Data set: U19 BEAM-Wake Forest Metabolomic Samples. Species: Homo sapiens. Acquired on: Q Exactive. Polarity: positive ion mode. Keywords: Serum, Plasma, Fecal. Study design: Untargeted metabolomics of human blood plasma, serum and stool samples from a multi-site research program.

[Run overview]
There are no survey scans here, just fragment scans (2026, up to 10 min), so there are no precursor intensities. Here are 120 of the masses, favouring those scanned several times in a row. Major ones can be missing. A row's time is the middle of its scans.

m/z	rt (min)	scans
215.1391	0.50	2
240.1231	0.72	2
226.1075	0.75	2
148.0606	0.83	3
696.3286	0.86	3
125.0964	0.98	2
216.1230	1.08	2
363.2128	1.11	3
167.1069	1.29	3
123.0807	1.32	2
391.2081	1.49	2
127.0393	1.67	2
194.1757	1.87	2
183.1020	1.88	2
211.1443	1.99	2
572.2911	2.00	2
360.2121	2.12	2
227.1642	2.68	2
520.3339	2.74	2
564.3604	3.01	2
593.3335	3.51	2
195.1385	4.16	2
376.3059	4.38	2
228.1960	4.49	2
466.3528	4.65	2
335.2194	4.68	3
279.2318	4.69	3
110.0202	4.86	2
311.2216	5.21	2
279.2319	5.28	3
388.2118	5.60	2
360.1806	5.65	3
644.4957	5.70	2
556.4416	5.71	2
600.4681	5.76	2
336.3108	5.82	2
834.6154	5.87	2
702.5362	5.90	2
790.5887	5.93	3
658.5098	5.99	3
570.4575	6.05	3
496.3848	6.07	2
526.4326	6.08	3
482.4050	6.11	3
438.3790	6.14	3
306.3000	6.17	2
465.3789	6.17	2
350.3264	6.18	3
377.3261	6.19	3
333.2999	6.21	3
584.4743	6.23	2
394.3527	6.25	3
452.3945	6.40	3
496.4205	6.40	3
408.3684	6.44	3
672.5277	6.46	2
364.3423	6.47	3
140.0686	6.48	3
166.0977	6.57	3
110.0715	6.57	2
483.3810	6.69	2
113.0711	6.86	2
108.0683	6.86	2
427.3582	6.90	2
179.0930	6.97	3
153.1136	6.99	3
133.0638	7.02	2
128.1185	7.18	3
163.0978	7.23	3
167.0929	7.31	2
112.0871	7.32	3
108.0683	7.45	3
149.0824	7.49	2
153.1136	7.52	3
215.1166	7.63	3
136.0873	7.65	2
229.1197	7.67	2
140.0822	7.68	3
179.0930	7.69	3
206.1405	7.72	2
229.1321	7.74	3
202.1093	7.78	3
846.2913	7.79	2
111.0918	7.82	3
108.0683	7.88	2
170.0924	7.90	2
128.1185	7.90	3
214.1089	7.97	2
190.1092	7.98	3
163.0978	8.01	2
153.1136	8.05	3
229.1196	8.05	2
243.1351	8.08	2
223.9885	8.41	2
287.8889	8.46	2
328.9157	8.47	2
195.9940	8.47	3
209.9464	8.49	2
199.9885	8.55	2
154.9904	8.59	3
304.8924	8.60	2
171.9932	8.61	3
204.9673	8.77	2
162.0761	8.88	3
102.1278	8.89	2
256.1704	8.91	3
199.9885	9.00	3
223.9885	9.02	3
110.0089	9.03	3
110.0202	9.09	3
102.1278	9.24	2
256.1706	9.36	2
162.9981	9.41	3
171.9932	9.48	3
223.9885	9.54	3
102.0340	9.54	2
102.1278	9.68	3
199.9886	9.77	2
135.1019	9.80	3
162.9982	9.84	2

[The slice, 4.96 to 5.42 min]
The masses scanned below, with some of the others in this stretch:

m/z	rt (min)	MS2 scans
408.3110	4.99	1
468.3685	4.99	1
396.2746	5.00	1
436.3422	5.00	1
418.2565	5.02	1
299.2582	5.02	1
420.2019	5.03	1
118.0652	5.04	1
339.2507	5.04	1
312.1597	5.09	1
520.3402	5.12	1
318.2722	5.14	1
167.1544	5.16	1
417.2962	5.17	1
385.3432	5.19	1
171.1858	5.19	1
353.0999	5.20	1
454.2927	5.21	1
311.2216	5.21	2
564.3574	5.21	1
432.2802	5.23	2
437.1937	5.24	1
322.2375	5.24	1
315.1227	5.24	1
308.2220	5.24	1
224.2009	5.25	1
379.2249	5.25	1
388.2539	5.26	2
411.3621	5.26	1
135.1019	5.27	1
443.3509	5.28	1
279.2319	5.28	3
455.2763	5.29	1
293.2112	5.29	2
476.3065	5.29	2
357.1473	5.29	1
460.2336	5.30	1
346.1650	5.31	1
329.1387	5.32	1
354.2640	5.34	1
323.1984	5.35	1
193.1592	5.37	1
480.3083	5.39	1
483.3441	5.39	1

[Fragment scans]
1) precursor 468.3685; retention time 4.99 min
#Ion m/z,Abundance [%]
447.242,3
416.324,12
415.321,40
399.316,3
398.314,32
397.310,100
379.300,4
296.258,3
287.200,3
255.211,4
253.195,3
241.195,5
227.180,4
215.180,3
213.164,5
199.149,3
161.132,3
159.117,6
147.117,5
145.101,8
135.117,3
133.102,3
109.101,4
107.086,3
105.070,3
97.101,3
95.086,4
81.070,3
Putatively trihydroxycholestanoic acid (C27H46O5, [M+NH4]+): CC(CCCC(C)C1CCC2C3C(O)CC4CC(O)CCC4(C)C3CC(O)C12C)C(=O)O. Belongs to Steroids and steroid derivatives.
Annotated peaks:
- 81.070 C6H9+
- 95.086 C7H11+
- 97.101 C7H13+
- 105.070 C8H9+
- 107.086 C8H11+
- 109.101 C8H13+
- 133.102 C10H13+
- 135.117 C10H15+
- 145.101 C11H13+
- 147.117 C11H15+
- 159.117 C12H15+
- 161.132 C12H17+
- 199.149 C15H19+
- 213.164 C16H21+
- 215.180 C16H23+
- 227.180 C17H23+
- 241.195 C18H25+
- 253.195 C19H25+
- 255.211 C19H27+
- 379.300 C27H39O+
- 397.310 C27H41O2+
- 415.321 C27H43O3+ (loss of 2 H2O + NH3)

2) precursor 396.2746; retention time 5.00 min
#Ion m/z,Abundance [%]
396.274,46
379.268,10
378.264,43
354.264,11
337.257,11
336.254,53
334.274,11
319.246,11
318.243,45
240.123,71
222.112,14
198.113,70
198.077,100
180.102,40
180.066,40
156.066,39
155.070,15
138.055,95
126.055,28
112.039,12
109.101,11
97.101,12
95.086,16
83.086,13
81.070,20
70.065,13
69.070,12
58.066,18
Ion formula C22H38NO5+; adduct and structure open. (p = 0.99).
Annotated peaks:
- 58.066 C3H8N+
- 69.070 C5H9+
- 70.065 C4H8N+
- 81.070 C6H9+
- 83.086 C6H11+
- 95.086 C7H11+
- 97.101 C7H13+
- 109.101 C8H13+
- 112.039 C5H6NO2+
- 126.055 C6H8NO2+
- 138.055 C7H8NO2+
- 155.070 C8H11O3+
- 156.066 C7H10NO3+
- 180.066 C9H10NO3+
- 180.102 C10H14NO2+
- 198.077 C9H12NO4+
- 198.113 C10H16NO3+
- 222.112 C12H16NO3+
- 240.123 C12H18NO4+
- 318.243 C20H32NO2+ (loss of C2H6O3)
- 334.274 C21H36NO2+ (loss of CH2O3)
- 336.254 C20H34NO3+ (loss of C2H4O2)
- 354.264 C20H36NO4+ (loss of C2H2O)
- 378.264 C22H36NO4+ (loss of H2O)
- 396.274 C22H38NO5+ precursor

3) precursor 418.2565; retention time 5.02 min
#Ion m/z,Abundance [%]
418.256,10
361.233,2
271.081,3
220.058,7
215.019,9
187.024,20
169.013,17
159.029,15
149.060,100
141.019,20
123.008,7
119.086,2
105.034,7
Ion formula C22H37NNaO5+; adduct and structure open. This ion alone may not settle the call. (p = 0.97).
Annotated peaks:
- 105.034 C7H5O+
- 141.019 C6H5O4+
- 149.060 C9H9O2+
- 159.029 C6H7O5+
- 169.013 C7H5O5+
- 220.058 C9H11NNaO4+
- 418.256 C22H37NNaO5+ precursor

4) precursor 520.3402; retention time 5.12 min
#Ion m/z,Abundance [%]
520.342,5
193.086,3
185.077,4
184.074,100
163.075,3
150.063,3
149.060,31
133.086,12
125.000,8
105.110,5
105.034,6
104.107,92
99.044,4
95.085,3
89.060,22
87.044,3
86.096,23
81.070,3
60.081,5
Fragments are those of a lysophosphatidylcholine. Mass fits LPC 18:2, C26H50NO7P, as [M+H]+.
Annotated peaks:
- 60.081 C3H10N+
- 86.096 C5H12N+
- 104.107 C5H14NO+
- 105.034 C7H5O+
- 125.000 C2H6O4P+
- 149.060 C9H9O2+
- 184.074 C5H15NO4P+
- 520.342 C26H51NO7P+ precursor

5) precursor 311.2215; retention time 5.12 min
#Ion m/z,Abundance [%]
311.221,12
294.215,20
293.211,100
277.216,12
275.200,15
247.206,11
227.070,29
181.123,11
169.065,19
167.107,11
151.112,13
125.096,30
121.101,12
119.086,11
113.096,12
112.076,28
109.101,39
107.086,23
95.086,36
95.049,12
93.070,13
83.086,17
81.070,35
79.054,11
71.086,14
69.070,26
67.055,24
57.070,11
Ion formula C18H31O4+; adduct and structure open. (p = 1.00).
Annotated peaks:
- 57.070 C4H9+
- 67.055 C5H7+
- 69.070 C5H9+
- 71.086 C5H11+
- 79.054 C6H7+
- 81.070 C6H9+
- 83.086 C6H11+
- 93.070 C7H9+
- 95.049 C6H7O+
- 95.086 C7H11+
- 107.086 C8H11+
- 109.101 C8H13+
- 113.096 C7H13O+
- 119.086 C9H11+
- 121.101 C9H13+
- 125.096 C8H13O+
- 151.112 C10H15O+
- 167.107 C10H15O2+
- 181.123 C11H17O2+
- 247.206 C17H27O+ (loss of CH2O2 + H2O)
- 275.200 C18H27O2+ (loss of 2 H2O)
- 293.211 C18H29O3+ (loss of H2O)
- 311.221 C18H31O4+ precursor

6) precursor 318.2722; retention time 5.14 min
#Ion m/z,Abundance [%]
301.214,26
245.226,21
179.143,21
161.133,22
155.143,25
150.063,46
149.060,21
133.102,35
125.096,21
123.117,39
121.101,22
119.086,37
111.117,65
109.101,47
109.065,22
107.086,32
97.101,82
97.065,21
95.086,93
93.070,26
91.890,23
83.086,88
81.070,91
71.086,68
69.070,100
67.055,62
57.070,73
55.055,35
Small ions: 111.117 C8H15+, 109.101 C8H13+, 109.065 C7H9O+, 107.086 C8H11+, 97.101 C7H13+, 97.065 C6H9O+, 95.086 C7H11+, 93.070 C7H9+, 83.086 C6H11+, 81.070 C6H9+, 71.086 C5H11+, 69.070 C5H9+, 67.055 C5H7+, 57.070 C4H9+, 55.055 C4H7+.

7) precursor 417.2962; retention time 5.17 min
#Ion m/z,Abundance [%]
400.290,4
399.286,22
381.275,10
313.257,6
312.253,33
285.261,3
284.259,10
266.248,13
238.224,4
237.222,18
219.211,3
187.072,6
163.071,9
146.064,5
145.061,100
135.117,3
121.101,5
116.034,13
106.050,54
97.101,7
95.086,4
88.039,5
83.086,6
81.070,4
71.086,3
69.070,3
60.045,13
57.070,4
Likely formula C21H40N2O6 ([M+H]+, ion C21H41N2O6+). (p = 1.00). Class: Carboxylic acids and derivatives.
Annotated peaks:
- 60.045 C2H6NO+
- 83.086 C6H11+
- 88.039 C3H6NO2+
- 97.101 C7H13+
- 106.050 C3H8NO3+
- 116.034 C4H6NO3+
- 121.101 C9H13+
- 145.061 C5H9N2O3+
- 163.071 C5H11N2O4+
- 187.072 C7H11N2O4+
- 237.222 C16H29O+
- 266.248 C17H32NO+
- 284.259 C17H34NO2+
- 312.253 C18H34NO3+
- 381.275 C21H37N2O4+ (loss of 2 H2O)
- 399.286 C21H39N2O5+ (loss of H2O)
Structure candidates for C21H40N2O6 [M+H]+, most likely first:
- CCCCCCCCCCCCCC(O)CC(=O)NCC(=O)NC(CO)C(=O)O (in silico) 0.15
- CC(C)CCCCCCCCCCC(O)CC(=O)NCC(=O)NC(CO)C(=O)O (in silico) 0.06
- something else 0.79

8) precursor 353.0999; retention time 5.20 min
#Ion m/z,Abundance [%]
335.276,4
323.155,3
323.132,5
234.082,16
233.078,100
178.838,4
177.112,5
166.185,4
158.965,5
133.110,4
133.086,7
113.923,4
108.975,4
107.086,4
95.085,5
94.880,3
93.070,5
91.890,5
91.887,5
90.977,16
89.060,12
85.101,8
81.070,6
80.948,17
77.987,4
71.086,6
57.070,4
Ion formula probably C18H18NaO6+. (p = 0.77).
Annotated peaks:
- 57.070 C4H9+
- 71.086 C5H11+
- 81.070 C6H9+
- 85.101 C6H13+
- 89.060 C4H9O2+
- 93.070 C7H9+
- 95.085 C7H11+
- 133.086 C6H13O3+
- 233.078 C11H14NaO4+

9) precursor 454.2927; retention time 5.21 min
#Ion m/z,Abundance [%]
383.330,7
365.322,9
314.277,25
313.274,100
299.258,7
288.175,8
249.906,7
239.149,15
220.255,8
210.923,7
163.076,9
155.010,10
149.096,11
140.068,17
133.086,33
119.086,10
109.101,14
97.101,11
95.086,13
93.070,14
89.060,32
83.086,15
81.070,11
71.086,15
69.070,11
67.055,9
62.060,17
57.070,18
Level 3: LPE 16:0 | C21H44NO7P | [M+H]+.
Annotated peaks:
- 57.070 C4H9+
- 62.060 C2H8NO+
- 67.055 C5H7+
- 69.070 C5H9+
- 71.086 C5H11+
- 81.070 C6H9+
- 83.086 C6H11+
- 89.060 C4H9O2+
- 93.070 C7H9+
- 95.086 C7H11+
- 97.101 C7H13+
- 109.101 C8H13+
- 119.086 C9H11+
- 133.086 C6H13O3+
- 149.096 C10H13O+
- 155.010 C3H8O5P+
- 163.076 C10H11O2+
- 299.258 C18H35O3+
- 313.274 C19H37O3+

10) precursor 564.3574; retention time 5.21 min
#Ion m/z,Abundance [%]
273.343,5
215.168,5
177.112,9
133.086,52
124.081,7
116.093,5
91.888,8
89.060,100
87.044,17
Best structure, with high confidence: dodecaethylene glycol, OCCOCCOCCOCCOCCOCCOCCOCCOCCOCCOCCOCCO (C24H50O13, [M+NH4]+). (p = 0.95).
Annotated peaks:
- 87.044 C4H7O2+
- 89.060 C4H9O2+ from *CCOCCO
- 133.086 C6H13O3+ from *CCOCCOCCO
- 177.112 C8H17O4+ from *CCOCCOCCOCCO
Structure candidates for C24H50O13 [M+NH4]+, most likely first:
- dodecaethylene glycol, OCCOCCOCCOCCOCCOCCOCCOCCOCCOCCOCCOCCO 0.95
- something else 0.05

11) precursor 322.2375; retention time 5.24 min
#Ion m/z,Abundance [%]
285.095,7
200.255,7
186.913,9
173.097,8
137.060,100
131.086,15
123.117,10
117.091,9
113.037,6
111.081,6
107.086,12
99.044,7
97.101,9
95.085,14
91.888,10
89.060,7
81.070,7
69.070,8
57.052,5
Ion formula C19H32NO3+; adduct and structure open. (p = 1.00). Class: Phenols.
Annotated peaks:
- 69.070 C5H9+
- 81.070 C6H9+
- 95.085 C7H11+
- 97.101 C7H13+
- 99.044 C5H7O2+
- 107.086 C8H11+
- 111.081 C7H11O+
- 117.091 C6H13O2+
- 123.117 C9H15+
- 131.086 C10H11+
- 137.060 C8H9O2+
- 173.097 C12H13O+

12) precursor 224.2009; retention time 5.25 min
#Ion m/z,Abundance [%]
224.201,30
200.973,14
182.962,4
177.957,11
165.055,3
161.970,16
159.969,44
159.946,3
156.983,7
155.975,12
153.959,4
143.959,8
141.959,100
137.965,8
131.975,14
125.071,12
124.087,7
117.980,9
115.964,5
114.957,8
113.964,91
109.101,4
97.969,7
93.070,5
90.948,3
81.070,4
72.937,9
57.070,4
Ion formula C14H26NO+; adduct and structure open. This scan alone may not settle the call. Much of the strong signal is not assigned to this ion.

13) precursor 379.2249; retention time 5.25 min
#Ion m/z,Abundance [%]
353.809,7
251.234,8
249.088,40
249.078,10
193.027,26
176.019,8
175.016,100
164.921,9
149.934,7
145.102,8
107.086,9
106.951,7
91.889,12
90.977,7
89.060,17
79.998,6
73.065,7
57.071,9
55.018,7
Ion formula C23H32NaO3+; adduct and structure open. This ion alone may not settle the call. (p = 0.91).
Annotated peaks:
- 55.018 C3H3O+
- 57.071 C4H9+
- 73.065 C4H9O+
- 107.086 C8H11+
- 145.102 C11H13+
- 193.027 C11H6NaO2+
- 249.088 C15H14NaO2+

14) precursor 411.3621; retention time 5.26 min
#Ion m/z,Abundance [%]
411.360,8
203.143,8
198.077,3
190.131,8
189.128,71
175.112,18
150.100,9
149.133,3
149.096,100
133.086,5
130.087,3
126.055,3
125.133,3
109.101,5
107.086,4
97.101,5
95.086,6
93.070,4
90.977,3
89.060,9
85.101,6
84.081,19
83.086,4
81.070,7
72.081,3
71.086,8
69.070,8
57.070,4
Small ions: 149.096 C10H13O+, 133.086 C6H13O3+, 95.086 C7H11+, 89.060 C4H9O2+, 85.101 C6H13+, 84.081 C5H10N+, 81.070 C6H9+, 71.086 C5H11+, 69.070 C5H9+.

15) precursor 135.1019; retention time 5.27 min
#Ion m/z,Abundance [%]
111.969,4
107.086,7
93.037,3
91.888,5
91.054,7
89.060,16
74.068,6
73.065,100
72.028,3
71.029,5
Likely 2-(2-Ethoxyethoxy)ethanol, CCOCCOCCO (C6H14O3, [M+H]+). This scan alone may not settle the call. (p = 0.78).
Annotated peaks:
- 73.065 C4H9O+ from *CCOCC
- 89.060 C4H9O2+ (loss of C2H6O)
Structure candidates for C6H14O3 [M+H]+, most likely first:
- 2-(2-Ethoxyethoxy)ethanol, CCOCCOCCO 0.78
- something else 0.22

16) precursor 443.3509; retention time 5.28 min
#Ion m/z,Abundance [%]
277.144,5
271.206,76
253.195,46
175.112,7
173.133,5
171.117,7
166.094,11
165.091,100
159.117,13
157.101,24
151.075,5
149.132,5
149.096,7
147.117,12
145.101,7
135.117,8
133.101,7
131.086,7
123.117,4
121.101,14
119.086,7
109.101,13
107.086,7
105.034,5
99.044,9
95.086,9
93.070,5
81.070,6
Ion formula probably C29H47O3+. (p = 0.76).
Annotated peaks:
- 81.070 C6H9+
- 93.070 C7H9+
- 95.086 C7H11+
- 99.044 C5H7O2+
- 105.034 C7H5O+
- 107.086 C8H11+
- 109.101 C8H13+
- 119.086 C9H11+
- 121.101 C9H13+
- 123.117 C9H15+
- 131.086 C10H11+
- 133.101 C10H13+
- 135.117 C10H15+
- 145.101 C11H13+
- 147.117 C11H15+
- 149.096 C10H13O+
- 149.132 C11H17+
- 151.075 C9H11O2+
- 157.101 C12H13+
- 159.117 C12H15+
- 165.091 C10H13O2+
- 171.117 C13H15+
- 173.133 C13H17+
- 175.112 C12H15O+
- 253.195 C19H25+
- 271.206 C19H27O+
Structure candidates, most likely first:
- CCCCCCCCCC(=O)OC1CCC2(C)C(=CCC3C4CCC(=O)C4(C)CCC32)C1 as [M+H]+ 0.15
- 7-Oxocholesteryl acetate, CC(=O)OC1CCC2(C)C(=CC(=O)C3C2CCC2(C)C(C(C)CCCC(C)C)CCC32)C1 as [M+H]+ 0.05
- 13'-carboxy-alpha-tocopherol, Cc1c(C)c2c(c(C)c1O)CCC(C)(CCCC(C)CCCC(C)CCCC(C)C(=O)O)O2 as [M+H-H2O]+ 0.04
- Testosterone decanoate, CCCCCCCCCC(=O)OC1CCC2C3CCC4=CC(=O)CCC4(C)C3CCC12C as [M+H]+ 0.03
- CCOC1CCC2(C)C(=CCC3C2CCC2(C)C3CC3OC4(CCC(C)CO4)C(C)C32)C1 as [M+H]+ 0.03
- something else 0.70

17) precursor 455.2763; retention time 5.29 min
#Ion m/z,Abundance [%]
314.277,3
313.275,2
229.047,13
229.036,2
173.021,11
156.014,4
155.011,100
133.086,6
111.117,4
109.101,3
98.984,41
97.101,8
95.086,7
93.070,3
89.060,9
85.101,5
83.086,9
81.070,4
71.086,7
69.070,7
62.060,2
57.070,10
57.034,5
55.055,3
Likely formula C21H43O8P ([M+H]+, ion C21H44O8P+). (p = 0.96). Class: Glycerophospholipids.
Annotated peaks:
- 57.034 C3H5O+
- 57.070 C4H9+
- 69.070 C5H9+
- 71.086 C5H11+
- 83.086 C6H11+
- 85.101 C6H13+
- 89.060 C4H9O2+
- 95.086 C7H11+
- 97.101 C7H13+
- 98.984 H4O4P+
- 133.086 C6H13O3+
- 155.011 C3H8O5P+
- 173.021 C3H10O6P+
- 229.047 C6H14O7P+

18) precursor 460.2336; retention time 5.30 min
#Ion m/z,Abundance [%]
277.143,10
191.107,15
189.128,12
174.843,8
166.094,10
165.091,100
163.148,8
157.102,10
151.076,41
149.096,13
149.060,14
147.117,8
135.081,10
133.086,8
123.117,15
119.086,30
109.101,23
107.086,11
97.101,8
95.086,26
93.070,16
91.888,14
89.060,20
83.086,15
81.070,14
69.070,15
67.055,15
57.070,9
Likely formula C25H30O7 ([M+NH4]+, ion C25H34NO7+). (p = 0.74).
Annotated peaks:
- 57.070 C4H9+
- 67.055 C5H7+
- 69.070 C5H9+
- 81.070 C6H9+
- 83.086 C6H11+
- 93.070 C7H9+
- 95.086 C7H11+
- 97.101 C7H13+
- 107.086 C8H11+
- 109.101 C8H13+
- 119.086 C9H11+
- 123.117 C9H15+
- 135.081 C9H11O+
- 147.117 C11H15+
- 149.060 C9H9O2+
- 149.096 C10H13O+
- 151.076 C9H11O2+
- 163.148 C12H19+
- 165.091 C10H13O2+
- 189.128 C13H17O+
- 191.107 C12H15O2+
- 277.143 C16H21O4+

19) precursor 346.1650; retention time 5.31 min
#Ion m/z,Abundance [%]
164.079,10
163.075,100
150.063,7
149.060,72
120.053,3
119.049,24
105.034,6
Ion formula C19H24NO5+; adduct and structure open. (p = 1.00).
Annotated peaks:
- 105.034 C7H5O+
- 119.049 C8H7O+
- 149.060 C9H9O2+
- 163.075 C10H11O2+

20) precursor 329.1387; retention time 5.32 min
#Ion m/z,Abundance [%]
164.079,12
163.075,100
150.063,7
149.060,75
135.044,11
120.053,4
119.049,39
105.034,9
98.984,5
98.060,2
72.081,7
Tentatively 2-(2-benzoyloxyethoxy)ethyl 4-methylbenzoate, Cc1ccc(C(=O)OCCOCCOC(=O)c2ccccc2)cc1 (C19H20O5, [M+H]+). (p = 0.61). Class: Benzene and substituted derivatives.
Annotated peaks:
- 105.034 C7H5O+
- 119.049 C8H7O+
- 135.044 C8H7O2+
- 149.060 C9H9O2+
- 163.075 C10H11O2+
Structure candidates for C19H20O5 [M+H]+, most likely first:
- 2-(2-benzoyloxyethoxy)ethyl 4-methylbenzoate, Cc1ccc(C(=O)OCCOCCOC(=O)c2ccccc2)cc1 0.61
- something else 0.39

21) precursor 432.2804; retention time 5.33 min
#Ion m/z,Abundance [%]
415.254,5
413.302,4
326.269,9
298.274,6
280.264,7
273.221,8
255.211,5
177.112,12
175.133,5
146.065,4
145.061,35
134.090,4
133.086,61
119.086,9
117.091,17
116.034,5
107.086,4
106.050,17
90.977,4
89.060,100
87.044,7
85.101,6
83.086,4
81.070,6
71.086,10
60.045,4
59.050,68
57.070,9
Likely Nonaethylene glycol, OCCOCCOCCOCCOCCOCCOCCOCCOCCO (C18H38O10, [M+NH4]+). (p = 0.81).
Annotated peaks:
- 57.070 C4H9+
- 59.050 C3H7O+
- 71.086 C5H11+
- 81.070 C6H9+
- 85.101 C6H13+
- 87.044 C4H7O2+
- 89.060 C4H9O2+ from *CCOCCO
- 117.091 C6H13O2+
- 119.086 C9H11+
- 133.086 C6H13O3+ from *CCOCCOCCO
- 175.133 C9H19O3+
- 177.112 C8H17O4+ from *CCOCCOCCOCCO
- 415.254 C18H39O10+ (loss of NH3)
Structure candidates for C18H38O10 [M+NH4]+, most likely first:
- Nonaethylene glycol, OCCOCCOCCOCCOCCOCCOCCOCCOCCO 0.81
- something else 0.19

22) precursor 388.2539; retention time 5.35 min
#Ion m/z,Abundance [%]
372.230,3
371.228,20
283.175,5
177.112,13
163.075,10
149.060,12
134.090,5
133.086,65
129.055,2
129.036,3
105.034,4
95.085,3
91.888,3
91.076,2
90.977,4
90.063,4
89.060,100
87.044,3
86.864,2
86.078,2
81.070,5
[M+NH4]+ of C16H34O9; probably Octaethylene glycol, OCCOCCOCCOCCOCCOCCOCCOCCO or a near isomer. (p = 0.89). Class: Organooxygen compounds.
Annotated peaks:
- 81.070 C6H9+
- 89.060 C4H9O2+
- 105.034 C7H5O+
- 133.086 C6H13O3+
- 149.060 C9H9O2+
- 163.075 C10H11O2+
- 177.112 C8H17O4+
- 283.175 C12H27O7+
- 371.228 C16H35O9+ (loss of NH3)
Structure candidates for C16H34O9 [M+NH4]+, most likely first:
- Octaethylene glycol, OCCOCCOCCOCCOCCOCCOCCOCCO 0.44
- something else 0.56

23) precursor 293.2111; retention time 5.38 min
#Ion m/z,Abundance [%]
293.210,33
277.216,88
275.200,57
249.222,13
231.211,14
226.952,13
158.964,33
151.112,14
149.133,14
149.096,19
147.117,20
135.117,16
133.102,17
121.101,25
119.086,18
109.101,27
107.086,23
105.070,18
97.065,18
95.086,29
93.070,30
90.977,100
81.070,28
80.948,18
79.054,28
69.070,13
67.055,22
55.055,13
Ion formula C18H29O3+; adduct and structure open. (p = 1.00).
Annotated peaks:
- 55.055 C4H7+
- 67.055 C5H7+
- 69.070 C5H9+
- 79.054 C6H7+
- 81.070 C6H9+
- 93.070 C7H9+
- 95.086 C7H11+
- 97.065 C6H9O+
- 105.070 C8H9+
- 107.086 C8H11+
- 109.101 C8H13+
- 119.086 C9H11+
- 121.101 C9H13+
- 133.102 C10H13+
- 135.117 C10H15+
- 147.117 C11H15+
- 149.096 C10H13O+
- 149.133 C11H17+
- 151.112 C10H15O+
- 231.211 C17H27+ (loss of CH2O3)
- 249.222 C17H29O+ (loss of CO2)
- 275.200 C18H27O2+ (loss of H2O)
- 293.210 C18H29O3+ precursor

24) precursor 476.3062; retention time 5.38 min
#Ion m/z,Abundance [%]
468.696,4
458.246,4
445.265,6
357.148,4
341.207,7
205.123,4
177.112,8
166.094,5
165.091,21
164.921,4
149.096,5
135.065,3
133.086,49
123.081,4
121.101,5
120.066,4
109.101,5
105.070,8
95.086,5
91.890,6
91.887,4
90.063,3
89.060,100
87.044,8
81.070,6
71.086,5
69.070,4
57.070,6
Likely decaethylene glycol, OCCOCCOCCOCCOCCOCCOCCOCCOCCOCCO (C20H42O11, [M+NH4]+). (p = 0.83). Class: Organooxygen compounds.
Annotated peaks:
- 57.070 C4H9+
- 71.086 C5H11+
- 81.070 C6H9+
- 87.044 C4H7O2+
- 89.060 C4H9O2+ from *CCOCCO
- 95.086 C7H11+
- 105.070 C8H9+
- 109.101 C8H13+
- 121.101 C9H13+
- 123.081 C8H11O+
- 133.086 C6H13O3+ from *CCOCCOCCO
- 149.096 C10H13O+
- 165.091 C10H13O2+
- 177.112 C8H17O4+ from *CCOCCOCCOCCO
- 205.123 C13H17O2+
- 445.265 C19H41O11+ (loss of CH5N)
Structure candidates for C20H42O11 [M+NH4]+, most likely first:
- decaethylene glycol, OCCOCCOCCOCCOCCOCCOCCOCCOCCOCCO 0.83
- something else 0.17

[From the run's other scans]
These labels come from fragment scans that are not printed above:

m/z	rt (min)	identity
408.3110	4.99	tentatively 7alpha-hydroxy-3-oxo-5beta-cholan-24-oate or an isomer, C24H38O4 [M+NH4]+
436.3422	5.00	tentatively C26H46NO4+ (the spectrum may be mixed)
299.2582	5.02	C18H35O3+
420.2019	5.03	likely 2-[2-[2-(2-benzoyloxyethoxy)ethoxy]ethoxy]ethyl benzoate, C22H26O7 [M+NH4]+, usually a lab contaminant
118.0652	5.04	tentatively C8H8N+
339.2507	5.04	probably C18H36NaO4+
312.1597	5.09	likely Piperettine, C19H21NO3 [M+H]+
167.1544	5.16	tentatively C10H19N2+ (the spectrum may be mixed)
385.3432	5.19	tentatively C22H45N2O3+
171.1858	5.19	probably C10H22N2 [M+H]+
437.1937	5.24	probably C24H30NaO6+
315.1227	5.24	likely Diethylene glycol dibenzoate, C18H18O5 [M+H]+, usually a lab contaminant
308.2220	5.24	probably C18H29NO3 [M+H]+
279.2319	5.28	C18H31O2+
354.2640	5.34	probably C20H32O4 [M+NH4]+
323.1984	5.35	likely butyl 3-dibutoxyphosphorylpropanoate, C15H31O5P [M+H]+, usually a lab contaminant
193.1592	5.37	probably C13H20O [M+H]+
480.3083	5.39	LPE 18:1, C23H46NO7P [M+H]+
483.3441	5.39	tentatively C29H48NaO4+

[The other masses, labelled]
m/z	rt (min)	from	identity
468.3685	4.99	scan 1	putatively trihydroxycholestanoic acid, C27H46O5 [M+NH4]+
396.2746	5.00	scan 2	C22H38NO5+
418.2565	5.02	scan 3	probably C22H37NNaO5+
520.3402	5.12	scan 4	LPC 18:2, C26H50NO7P [M+H]+
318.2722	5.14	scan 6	no label
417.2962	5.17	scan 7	probably C21H40N2O6 [M+H]+
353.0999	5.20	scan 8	tentatively C18H18NaO6+
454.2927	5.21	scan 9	LPE 16:0, C21H44NO7P [M+H]+
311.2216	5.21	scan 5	C18H31O4+
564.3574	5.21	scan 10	dodecaethylene glycol, C24H50O13 [M+NH4]+, usually a lab contaminant
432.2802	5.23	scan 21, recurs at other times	likely Nonaethylene glycol, C18H38O10 [M+NH4]+, usually a lab contaminant (perhaps background, or a peak's tail)
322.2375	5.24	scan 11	C19H32NO3+
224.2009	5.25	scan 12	probably C14H26NO+ (the spectrum may be mixed)
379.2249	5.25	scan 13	probably C23H32NaO3+
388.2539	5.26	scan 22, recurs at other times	likely Octaethylene glycol or an isomer, C16H34O9 [M+NH4]+, usually a lab contaminant (perhaps background, or a peak's tail)
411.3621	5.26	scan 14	no label
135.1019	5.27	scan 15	likely 2-(2-Ethoxyethoxy)ethanol, C6H14O3 [M+H]+, usually a lab contaminant
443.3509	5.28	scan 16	tentatively C29H47O3+
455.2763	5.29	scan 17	probably C21H43O8P [M+H]+
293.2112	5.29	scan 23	C18H29O3+
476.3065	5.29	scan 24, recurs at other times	likely decaethylene glycol, C20H42O11 [M+NH4]+, usually a lab contaminant (perhaps background, or a peak's tail)
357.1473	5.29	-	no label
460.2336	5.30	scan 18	probably C25H30O7 [M+NH4]+
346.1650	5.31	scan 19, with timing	probably [M+NH4]+ of the molecule that gives 329.1387 (tentatively 2-(2-benzoyloxyethoxy)ethyl 4-methylbenzoate), usually a lab contaminant
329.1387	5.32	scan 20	tentatively 2-(2-benzoyloxyethoxy)ethyl 4-methylbenzoate, C19H20O5 [M+H]+, usually a lab contaminant

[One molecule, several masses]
- At 5.32 min, 2 masses probably come from one molecule, tentatively 2-(2-benzoyloxyethoxy)ethyl 4-methylbenzoate (C19H20O5), usually a lab contaminant: 329.1387 [M+H]+ and 346.1650 [M+NH4]+.